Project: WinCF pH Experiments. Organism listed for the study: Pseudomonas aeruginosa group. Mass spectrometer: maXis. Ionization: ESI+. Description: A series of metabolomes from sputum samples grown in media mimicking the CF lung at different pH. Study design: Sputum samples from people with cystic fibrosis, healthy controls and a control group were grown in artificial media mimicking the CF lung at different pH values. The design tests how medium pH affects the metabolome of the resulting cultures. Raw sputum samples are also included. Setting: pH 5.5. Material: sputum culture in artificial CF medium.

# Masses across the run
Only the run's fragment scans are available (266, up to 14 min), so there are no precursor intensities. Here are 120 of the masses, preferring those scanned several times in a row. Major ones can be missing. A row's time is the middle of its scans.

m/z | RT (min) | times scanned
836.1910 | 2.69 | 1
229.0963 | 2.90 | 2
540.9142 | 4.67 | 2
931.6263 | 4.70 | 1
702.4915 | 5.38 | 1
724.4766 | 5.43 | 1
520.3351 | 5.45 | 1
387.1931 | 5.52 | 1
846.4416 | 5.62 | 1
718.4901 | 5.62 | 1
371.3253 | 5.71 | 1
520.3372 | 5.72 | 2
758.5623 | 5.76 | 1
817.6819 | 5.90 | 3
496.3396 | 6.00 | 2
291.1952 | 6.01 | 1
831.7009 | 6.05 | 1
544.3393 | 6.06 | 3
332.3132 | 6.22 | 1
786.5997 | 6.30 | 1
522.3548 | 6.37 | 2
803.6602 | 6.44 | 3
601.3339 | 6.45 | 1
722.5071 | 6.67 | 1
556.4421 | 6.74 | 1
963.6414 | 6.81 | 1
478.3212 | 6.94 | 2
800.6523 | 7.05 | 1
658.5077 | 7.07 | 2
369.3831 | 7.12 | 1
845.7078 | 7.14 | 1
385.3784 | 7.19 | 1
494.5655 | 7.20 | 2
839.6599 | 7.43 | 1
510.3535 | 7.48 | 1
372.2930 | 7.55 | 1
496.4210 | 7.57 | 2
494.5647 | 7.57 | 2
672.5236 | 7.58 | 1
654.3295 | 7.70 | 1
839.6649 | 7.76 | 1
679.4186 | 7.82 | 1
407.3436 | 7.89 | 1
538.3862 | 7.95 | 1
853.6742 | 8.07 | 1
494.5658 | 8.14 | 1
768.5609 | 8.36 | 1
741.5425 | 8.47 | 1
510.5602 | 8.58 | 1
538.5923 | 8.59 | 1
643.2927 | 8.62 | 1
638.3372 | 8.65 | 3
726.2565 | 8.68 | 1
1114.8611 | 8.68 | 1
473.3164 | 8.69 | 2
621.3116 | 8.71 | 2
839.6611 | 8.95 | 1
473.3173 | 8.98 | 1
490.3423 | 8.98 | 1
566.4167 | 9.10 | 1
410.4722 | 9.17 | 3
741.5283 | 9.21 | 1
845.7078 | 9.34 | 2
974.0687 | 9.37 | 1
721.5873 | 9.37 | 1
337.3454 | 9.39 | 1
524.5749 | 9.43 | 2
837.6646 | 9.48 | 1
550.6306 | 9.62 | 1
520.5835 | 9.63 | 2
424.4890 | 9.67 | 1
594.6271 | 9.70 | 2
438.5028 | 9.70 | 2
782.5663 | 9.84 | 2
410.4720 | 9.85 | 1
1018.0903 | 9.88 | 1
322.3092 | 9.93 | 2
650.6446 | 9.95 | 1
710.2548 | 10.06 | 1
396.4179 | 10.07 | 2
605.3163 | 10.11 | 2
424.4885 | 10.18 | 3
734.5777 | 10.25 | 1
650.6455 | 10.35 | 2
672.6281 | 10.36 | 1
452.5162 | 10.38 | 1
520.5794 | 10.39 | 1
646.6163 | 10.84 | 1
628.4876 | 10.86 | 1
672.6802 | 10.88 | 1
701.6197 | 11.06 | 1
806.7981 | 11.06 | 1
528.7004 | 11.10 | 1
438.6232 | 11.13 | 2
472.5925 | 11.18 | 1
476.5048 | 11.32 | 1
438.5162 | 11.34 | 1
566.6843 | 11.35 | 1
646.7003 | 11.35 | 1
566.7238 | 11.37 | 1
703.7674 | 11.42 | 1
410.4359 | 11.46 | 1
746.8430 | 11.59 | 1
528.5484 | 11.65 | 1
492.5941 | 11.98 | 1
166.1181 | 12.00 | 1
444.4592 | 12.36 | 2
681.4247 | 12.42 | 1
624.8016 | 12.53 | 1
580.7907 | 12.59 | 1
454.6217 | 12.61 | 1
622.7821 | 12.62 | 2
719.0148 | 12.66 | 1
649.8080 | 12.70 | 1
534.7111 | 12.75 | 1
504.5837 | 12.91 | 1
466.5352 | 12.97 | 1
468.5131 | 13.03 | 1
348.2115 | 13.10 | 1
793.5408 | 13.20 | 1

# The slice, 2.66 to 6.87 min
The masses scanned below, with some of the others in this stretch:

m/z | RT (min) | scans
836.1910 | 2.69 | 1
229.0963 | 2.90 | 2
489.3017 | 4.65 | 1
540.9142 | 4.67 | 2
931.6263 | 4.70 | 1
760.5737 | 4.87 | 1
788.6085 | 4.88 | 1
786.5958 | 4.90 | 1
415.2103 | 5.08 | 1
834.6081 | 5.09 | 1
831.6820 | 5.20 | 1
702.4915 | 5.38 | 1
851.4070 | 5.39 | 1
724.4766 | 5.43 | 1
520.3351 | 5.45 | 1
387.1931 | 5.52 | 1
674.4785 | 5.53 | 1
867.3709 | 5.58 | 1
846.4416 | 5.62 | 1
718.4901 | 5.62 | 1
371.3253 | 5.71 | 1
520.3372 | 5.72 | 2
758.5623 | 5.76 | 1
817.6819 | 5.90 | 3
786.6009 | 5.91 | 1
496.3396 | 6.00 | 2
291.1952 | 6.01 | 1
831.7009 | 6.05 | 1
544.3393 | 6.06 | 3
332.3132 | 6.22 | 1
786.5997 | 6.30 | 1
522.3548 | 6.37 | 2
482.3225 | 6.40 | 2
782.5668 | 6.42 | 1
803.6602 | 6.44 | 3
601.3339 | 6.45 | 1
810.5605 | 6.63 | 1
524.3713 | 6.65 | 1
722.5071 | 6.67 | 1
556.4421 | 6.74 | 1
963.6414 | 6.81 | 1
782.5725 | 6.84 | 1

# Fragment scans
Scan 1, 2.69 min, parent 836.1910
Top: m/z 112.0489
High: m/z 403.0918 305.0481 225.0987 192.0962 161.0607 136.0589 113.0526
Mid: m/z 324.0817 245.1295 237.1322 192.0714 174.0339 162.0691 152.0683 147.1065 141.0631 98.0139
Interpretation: Best ion formula, uncertain: C29H40N7O18P2+. Estimated probability 0.57.
Possible structures for C29H39N7O18P2 [M+H]+ (probability):
Cc1cn(C2CC(OP(=O)(O)OCC3OC(n4cc(C)c(=O)[nH]c4=O)CC3OP(=O)(O)OCC3OC(n4ccc(N)nc4=O)CC3O)C(CO)O2)c(=O)[nH]c1=O, p=38%
Cc1cn(C2CC(O)C(COP(=O)(O)OC3CC(n4ccc(N)nc4=O)OC3COP(=O)(O)OC3CC(n4cc(C)c(=O)[nH]c4=O)OC3CO)O2)c(=O)[nH]c1=O, p=5%
not listed, p=57%
Annotated peaks:
237.1322 C10H21O6+

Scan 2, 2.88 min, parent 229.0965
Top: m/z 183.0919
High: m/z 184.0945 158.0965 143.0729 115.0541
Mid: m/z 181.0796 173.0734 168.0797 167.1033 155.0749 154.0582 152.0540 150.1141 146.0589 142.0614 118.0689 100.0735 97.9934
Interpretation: Ion C13H13N2O2+, likely [M+H]+ of C13H12N2O2; structure open. Estimated probability 0.81.
Annotated peaks:
115.0541 C9H7+
143.0729 C10H9N+•
146.0589 C9H8NO+ (C4H5NO lost)
158.0965 C11H12N+ (C2HNO2 lost)
168.0797 C12H10N+ (CH3NO2 lost)
183.0919 C12H11N2+ (CH2O2 lost)

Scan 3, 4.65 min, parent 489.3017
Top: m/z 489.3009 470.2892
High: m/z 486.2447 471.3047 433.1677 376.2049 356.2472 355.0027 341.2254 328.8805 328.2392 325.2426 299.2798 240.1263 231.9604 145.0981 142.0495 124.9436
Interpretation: Fragments with one fitting formula: 142.0495 C6H8NO3+.

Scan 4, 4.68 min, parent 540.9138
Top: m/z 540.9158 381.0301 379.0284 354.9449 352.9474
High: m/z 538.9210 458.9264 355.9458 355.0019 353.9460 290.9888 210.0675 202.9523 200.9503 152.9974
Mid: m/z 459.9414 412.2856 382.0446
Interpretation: Not annotated.

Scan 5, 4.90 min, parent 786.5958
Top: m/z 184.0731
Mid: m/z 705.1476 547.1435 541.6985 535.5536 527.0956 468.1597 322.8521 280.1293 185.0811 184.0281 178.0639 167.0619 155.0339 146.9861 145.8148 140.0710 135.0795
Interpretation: Best ion formula, uncertain: C44H85NO8P+. A better scan would help confirm this. Estimated probability 0.78.
Annotated peaks:
135.0795 C9H11O+
140.0710 C7H10NO2+
155.0339 C7H7O4+
178.0639 C13H8N+
184.0281 C8H9O3P+•
184.0731 C5H15NO4P+
185.0811 C9H13O4+
280.1293 C11H23NO5P+

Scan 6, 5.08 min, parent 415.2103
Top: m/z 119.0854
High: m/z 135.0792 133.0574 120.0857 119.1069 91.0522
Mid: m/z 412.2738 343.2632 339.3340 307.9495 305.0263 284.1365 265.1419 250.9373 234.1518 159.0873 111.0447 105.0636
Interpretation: Best ion formula, uncertain: C22H32NaO6+. Estimated probability 0.54.
Annotated peaks:
111.0447 C6H7O2+
119.0854 C9H11+
119.1069 C6H15O2+
284.1365 C16H21NaO3+•

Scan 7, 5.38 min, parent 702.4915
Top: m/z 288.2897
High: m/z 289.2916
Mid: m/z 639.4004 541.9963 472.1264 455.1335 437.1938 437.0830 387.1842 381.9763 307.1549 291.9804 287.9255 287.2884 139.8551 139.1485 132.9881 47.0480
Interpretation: Best ion formula, uncertain: C41H68NO8+. A better scan would help confirm this.

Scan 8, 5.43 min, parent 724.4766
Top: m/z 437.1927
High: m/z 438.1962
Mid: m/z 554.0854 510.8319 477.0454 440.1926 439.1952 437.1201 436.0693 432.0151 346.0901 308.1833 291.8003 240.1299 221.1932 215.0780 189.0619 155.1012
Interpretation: Best ion formula, uncertain: C41H67NNaO8+. Another ion of the same compound would help confirm this. Estimated probability 0.72.
Annotated peaks:
437.1927 C24H30NaO6+

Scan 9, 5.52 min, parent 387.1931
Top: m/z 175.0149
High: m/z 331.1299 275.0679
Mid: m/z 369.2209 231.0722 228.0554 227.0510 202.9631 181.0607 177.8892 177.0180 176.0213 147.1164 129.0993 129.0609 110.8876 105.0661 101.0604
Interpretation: Best ion formula, uncertain: C21H27N2O5+. A better scan would help confirm this.

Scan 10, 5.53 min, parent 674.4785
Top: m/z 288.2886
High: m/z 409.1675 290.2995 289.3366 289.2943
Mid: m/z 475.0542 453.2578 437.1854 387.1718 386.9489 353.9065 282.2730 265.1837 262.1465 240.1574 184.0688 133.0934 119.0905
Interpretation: Best ion formula, uncertain: C36H69NO8P+. A better scan would help confirm this.

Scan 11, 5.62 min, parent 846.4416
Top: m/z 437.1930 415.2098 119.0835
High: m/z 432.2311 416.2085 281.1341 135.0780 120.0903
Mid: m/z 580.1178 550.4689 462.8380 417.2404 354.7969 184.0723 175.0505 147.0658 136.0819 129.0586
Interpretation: Best ion formula, uncertain: C48H64NO12+. Another ion of the same compound would help confirm this.

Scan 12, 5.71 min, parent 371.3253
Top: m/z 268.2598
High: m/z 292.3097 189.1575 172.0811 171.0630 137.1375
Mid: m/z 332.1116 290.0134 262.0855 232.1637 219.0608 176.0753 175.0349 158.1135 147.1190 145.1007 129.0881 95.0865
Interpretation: Best ion formula, uncertain: C21H43N2O3+. A better scan would help confirm this. Much of the strong signal is not assigned to this ion.

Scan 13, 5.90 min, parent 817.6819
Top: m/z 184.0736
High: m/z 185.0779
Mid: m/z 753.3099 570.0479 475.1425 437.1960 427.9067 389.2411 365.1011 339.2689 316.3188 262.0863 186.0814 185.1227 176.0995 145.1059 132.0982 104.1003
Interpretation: A weak lead: PC O-38:2, C46H90NO7P, [M+NH4]+. A better scan would help confirm this. Estimated probability 0.69.
Annotated peaks:
184.0736 C5H15NO4P+
316.3188 C19H42NO2+
339.2689 C24H35O+

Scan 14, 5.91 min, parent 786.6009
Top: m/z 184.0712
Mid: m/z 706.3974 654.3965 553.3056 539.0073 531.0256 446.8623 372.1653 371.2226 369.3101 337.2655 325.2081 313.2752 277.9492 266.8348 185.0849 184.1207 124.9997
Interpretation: Best ion formula, uncertain: C44H85NO8P+.

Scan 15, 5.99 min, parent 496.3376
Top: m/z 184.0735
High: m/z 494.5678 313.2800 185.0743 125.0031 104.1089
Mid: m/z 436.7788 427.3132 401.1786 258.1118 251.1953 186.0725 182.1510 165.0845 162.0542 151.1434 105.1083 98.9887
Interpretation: Best ion formula, uncertain: C24H51NO7P+.

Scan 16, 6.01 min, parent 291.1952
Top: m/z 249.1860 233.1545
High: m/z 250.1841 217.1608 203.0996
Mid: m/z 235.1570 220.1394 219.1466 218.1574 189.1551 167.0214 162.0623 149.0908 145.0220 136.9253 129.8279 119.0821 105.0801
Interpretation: Best ion formula, uncertain: C18H27O3+. Much of the strong signal is not assigned to this ion.

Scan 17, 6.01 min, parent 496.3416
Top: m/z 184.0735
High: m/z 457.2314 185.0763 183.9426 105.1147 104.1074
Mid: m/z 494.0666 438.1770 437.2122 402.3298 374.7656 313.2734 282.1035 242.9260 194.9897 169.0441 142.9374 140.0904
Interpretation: Fragments are those of a lysophosphatidylcholine. Mass fits LPC 16:0, C24H50NO7P, as [M+H]+. Branching and the place of the chain on the backbone are not determined.
Annotated peaks:
104.1074 C5H14NO+
184.0735 C5H15NO4P+
313.2734 C19H37O3+

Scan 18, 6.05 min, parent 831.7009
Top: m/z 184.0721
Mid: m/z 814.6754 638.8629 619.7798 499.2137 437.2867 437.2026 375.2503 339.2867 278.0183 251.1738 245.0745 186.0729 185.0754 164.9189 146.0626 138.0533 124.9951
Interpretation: Best ion formula, uncertain: C47H96N2O7P+. A better scan would help confirm this. Estimated probability 0.69.
Annotated peaks:
184.0721 C5H15NO4P+
251.1738 C14H23N2O2+
339.2867 C21H39O3+

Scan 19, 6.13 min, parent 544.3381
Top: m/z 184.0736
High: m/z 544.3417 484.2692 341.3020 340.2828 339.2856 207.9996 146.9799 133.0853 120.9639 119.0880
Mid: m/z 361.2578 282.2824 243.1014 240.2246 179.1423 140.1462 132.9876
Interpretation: The ion is C28H51NO7P+. A better scan would help confirm this.

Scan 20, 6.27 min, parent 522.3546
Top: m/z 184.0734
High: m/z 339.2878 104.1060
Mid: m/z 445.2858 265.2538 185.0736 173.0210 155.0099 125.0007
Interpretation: Level 3: LPC 18:1 | C26H52NO7P | [M+H]+.
Annotated peaks:
104.1060 C5H14NO+
125.0007 C2H6O4P+
155.0099 C3H8O5P+
173.0210 C3H10O6P+
184.0734 C5H15NO4P+
265.2538 C18H33O+
339.2878 C21H39O3+

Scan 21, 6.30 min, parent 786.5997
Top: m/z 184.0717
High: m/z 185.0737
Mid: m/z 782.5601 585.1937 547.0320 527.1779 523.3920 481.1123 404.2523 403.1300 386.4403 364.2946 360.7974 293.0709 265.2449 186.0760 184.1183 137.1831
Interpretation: Fragments are those of a phosphatidylcholine. Mass fits PC 36:2, C44H84NO8P, as [M+H]+. Sum composition; the individual chains are not resolved.
Annotated peaks:
523.3920 C31H56O4P+

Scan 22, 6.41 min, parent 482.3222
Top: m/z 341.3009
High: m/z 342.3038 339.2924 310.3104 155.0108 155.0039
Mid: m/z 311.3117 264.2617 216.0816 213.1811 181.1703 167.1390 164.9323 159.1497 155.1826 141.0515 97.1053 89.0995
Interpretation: Best ion formula, uncertain: C23H49NO7P+. Possibly formed in the source.

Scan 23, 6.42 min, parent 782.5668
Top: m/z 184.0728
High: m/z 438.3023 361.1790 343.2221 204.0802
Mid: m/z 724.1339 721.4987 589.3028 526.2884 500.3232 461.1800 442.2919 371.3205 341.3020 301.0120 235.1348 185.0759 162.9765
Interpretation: Likely the lipid PC 36:4 (C44H80NO8P, [M+H]+). Estimated probability 0.74.
Annotated peaks:
184.0728 C5H15NO4P+
204.0802 C15H10N+
235.1348 C17H17N+•
343.2221 C15H36O6P+
442.2919 C20H45NO7P+
721.4987 C41H72NO7P+•

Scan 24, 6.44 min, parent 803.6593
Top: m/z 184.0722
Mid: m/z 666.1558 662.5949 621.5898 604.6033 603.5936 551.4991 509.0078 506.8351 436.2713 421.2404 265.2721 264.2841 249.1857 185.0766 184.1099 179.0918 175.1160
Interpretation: A weak lead: SM 40:0;O4, C45H93N2O8P, [M+H-H2O]+. A better scan would help confirm this. Estimated probability 0.69.
Annotated peaks:
184.0722 C5H15NO4P+
184.1099 C6H19NO3P+
249.1857 C16H25O2+
551.4991 C35H67O4+
604.6033 C40H78NO2+
621.5898 C39H77N2O3+

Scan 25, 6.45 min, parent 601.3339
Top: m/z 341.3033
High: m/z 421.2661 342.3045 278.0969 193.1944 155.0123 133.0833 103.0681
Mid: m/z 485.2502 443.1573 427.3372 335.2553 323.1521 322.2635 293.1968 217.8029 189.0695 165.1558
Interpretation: A weak lead: LPI 18:0, C27H53O12P, [M+H]+.

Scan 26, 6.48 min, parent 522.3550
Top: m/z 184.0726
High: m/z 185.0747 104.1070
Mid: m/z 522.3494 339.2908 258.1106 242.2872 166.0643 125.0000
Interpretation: Level 3: LPC 18:1 | C26H52NO7P | [M+H]+. Double-bond position and branching are not determined.
Annotated peaks:
104.1070 C5H14NO+
125.0000 C2H6O4P+
166.0643 C12H8N+
184.0726 C5H15NO4P+
339.2908 C21H39O3+
522.3494 C26H53NO7P+ precursor

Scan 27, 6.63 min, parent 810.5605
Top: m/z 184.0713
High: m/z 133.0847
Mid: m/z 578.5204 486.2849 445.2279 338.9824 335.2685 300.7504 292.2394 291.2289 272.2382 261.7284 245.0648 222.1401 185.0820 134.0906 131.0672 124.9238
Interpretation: Best ion formula, uncertain: C45H81NO9P+. A better scan would help confirm this.

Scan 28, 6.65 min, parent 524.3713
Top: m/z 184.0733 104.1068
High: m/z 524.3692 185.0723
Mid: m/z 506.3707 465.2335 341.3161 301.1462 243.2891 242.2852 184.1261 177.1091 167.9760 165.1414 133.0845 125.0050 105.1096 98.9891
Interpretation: Lipid: LPC 18:0 (C26H54NO7P, [M+H]+). Branching and the place of the chain on the backbone are not determined.
Annotated peaks:
104.1068 C5H14NO+
184.0733 C5H15NO4P+
242.2852 C16H36N+
524.3692 C26H55NO7P+ precursor

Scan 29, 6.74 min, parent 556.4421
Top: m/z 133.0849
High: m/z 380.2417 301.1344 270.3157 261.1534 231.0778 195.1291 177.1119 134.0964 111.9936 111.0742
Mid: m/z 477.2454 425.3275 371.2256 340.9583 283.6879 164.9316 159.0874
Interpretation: Best ion formula, uncertain: C28H62NO9+.

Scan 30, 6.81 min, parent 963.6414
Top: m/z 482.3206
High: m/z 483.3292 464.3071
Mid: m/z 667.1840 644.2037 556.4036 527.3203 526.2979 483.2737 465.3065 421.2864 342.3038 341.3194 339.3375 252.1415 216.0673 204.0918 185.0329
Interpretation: Best ion formula, uncertain: C46H97N2O14P2+. A better scan would help confirm this. Estimated probability 0.78.
Annotated peaks:
185.0329 C3H10N2O5P+
204.0918 C5H20NO3P2+
339.3375 C21H43N2O+
341.3194 C25H41+
556.4036 C27H58NO10+

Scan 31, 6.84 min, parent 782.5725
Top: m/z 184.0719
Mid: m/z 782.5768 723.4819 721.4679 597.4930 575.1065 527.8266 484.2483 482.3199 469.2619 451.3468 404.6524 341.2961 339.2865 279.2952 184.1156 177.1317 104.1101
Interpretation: Likely the lipid PC 36:4 (C44H80NO8P, [M+H]+). Estimated probability 0.74.
Annotated peaks:
184.0719 C5H15NO4P+
484.2483 C24H39NO7P+
782.5768 C44H81NO8P+ precursor

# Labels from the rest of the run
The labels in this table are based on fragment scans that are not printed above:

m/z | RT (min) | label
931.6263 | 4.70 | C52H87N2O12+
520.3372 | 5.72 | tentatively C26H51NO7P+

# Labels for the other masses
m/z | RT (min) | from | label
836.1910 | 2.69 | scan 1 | tentatively C29H40N7O18P2+
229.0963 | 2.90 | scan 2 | probably C13H12N2O2 [M+H]+
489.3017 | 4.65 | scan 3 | unlabelled
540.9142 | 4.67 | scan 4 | unlabelled
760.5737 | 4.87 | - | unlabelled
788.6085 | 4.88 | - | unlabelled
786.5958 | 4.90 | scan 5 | tentatively C44H85NO8P+
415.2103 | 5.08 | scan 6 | tentatively C22H32NaO6+
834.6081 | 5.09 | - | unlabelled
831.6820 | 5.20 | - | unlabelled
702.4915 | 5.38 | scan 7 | tentatively C41H68NO8+
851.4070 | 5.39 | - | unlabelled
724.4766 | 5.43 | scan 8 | tentatively C41H67NNaO8+
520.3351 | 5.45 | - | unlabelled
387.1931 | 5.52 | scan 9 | tentatively C21H27N2O5+
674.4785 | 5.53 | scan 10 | tentatively C36H69NO8P+
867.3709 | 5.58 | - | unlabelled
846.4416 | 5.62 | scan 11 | tentatively C48H64NO12+
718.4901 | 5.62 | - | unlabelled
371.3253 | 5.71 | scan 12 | tentatively C21H43N2O3+ (the spectrum may be mixed)
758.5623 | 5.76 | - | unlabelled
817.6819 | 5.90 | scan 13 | tentatively PC O-38:2, C46H90NO7P [M+NH4]+
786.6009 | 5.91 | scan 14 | tentatively C44H85NO8P+
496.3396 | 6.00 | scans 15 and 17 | LPC 16:0, C24H50NO7P [M+H]+
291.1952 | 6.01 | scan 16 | tentatively C18H27O3+ (the spectrum may be mixed)
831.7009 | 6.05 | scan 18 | tentatively C47H96N2O7P+
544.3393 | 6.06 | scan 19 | probably C28H51NO7P+
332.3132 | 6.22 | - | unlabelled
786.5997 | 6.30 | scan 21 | PC 36:2, C44H84NO8P [M+H]+
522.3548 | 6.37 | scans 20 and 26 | LPC 18:1, C26H52NO7P [M+H]+
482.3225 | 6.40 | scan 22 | tentatively C23H49NO7P+
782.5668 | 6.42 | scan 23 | likely PC 36:4, C44H80NO8P [M+H]+
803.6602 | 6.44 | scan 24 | tentatively SM 40:0;O4, C45H93N2O8P [M+H-H2O]+
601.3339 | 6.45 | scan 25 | tentatively LPI 18:0, C27H53O12P [M+H]+
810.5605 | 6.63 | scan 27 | tentatively C45H81NO9P+
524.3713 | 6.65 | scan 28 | LPC 18:0, C26H54NO7P [M+H]+
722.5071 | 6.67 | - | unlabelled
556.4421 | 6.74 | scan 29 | tentatively C28H62NO9+
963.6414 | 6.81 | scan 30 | tentatively C46H97N2O14P2+
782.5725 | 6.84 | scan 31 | likely PC 36:4, C44H80NO8P [M+H]+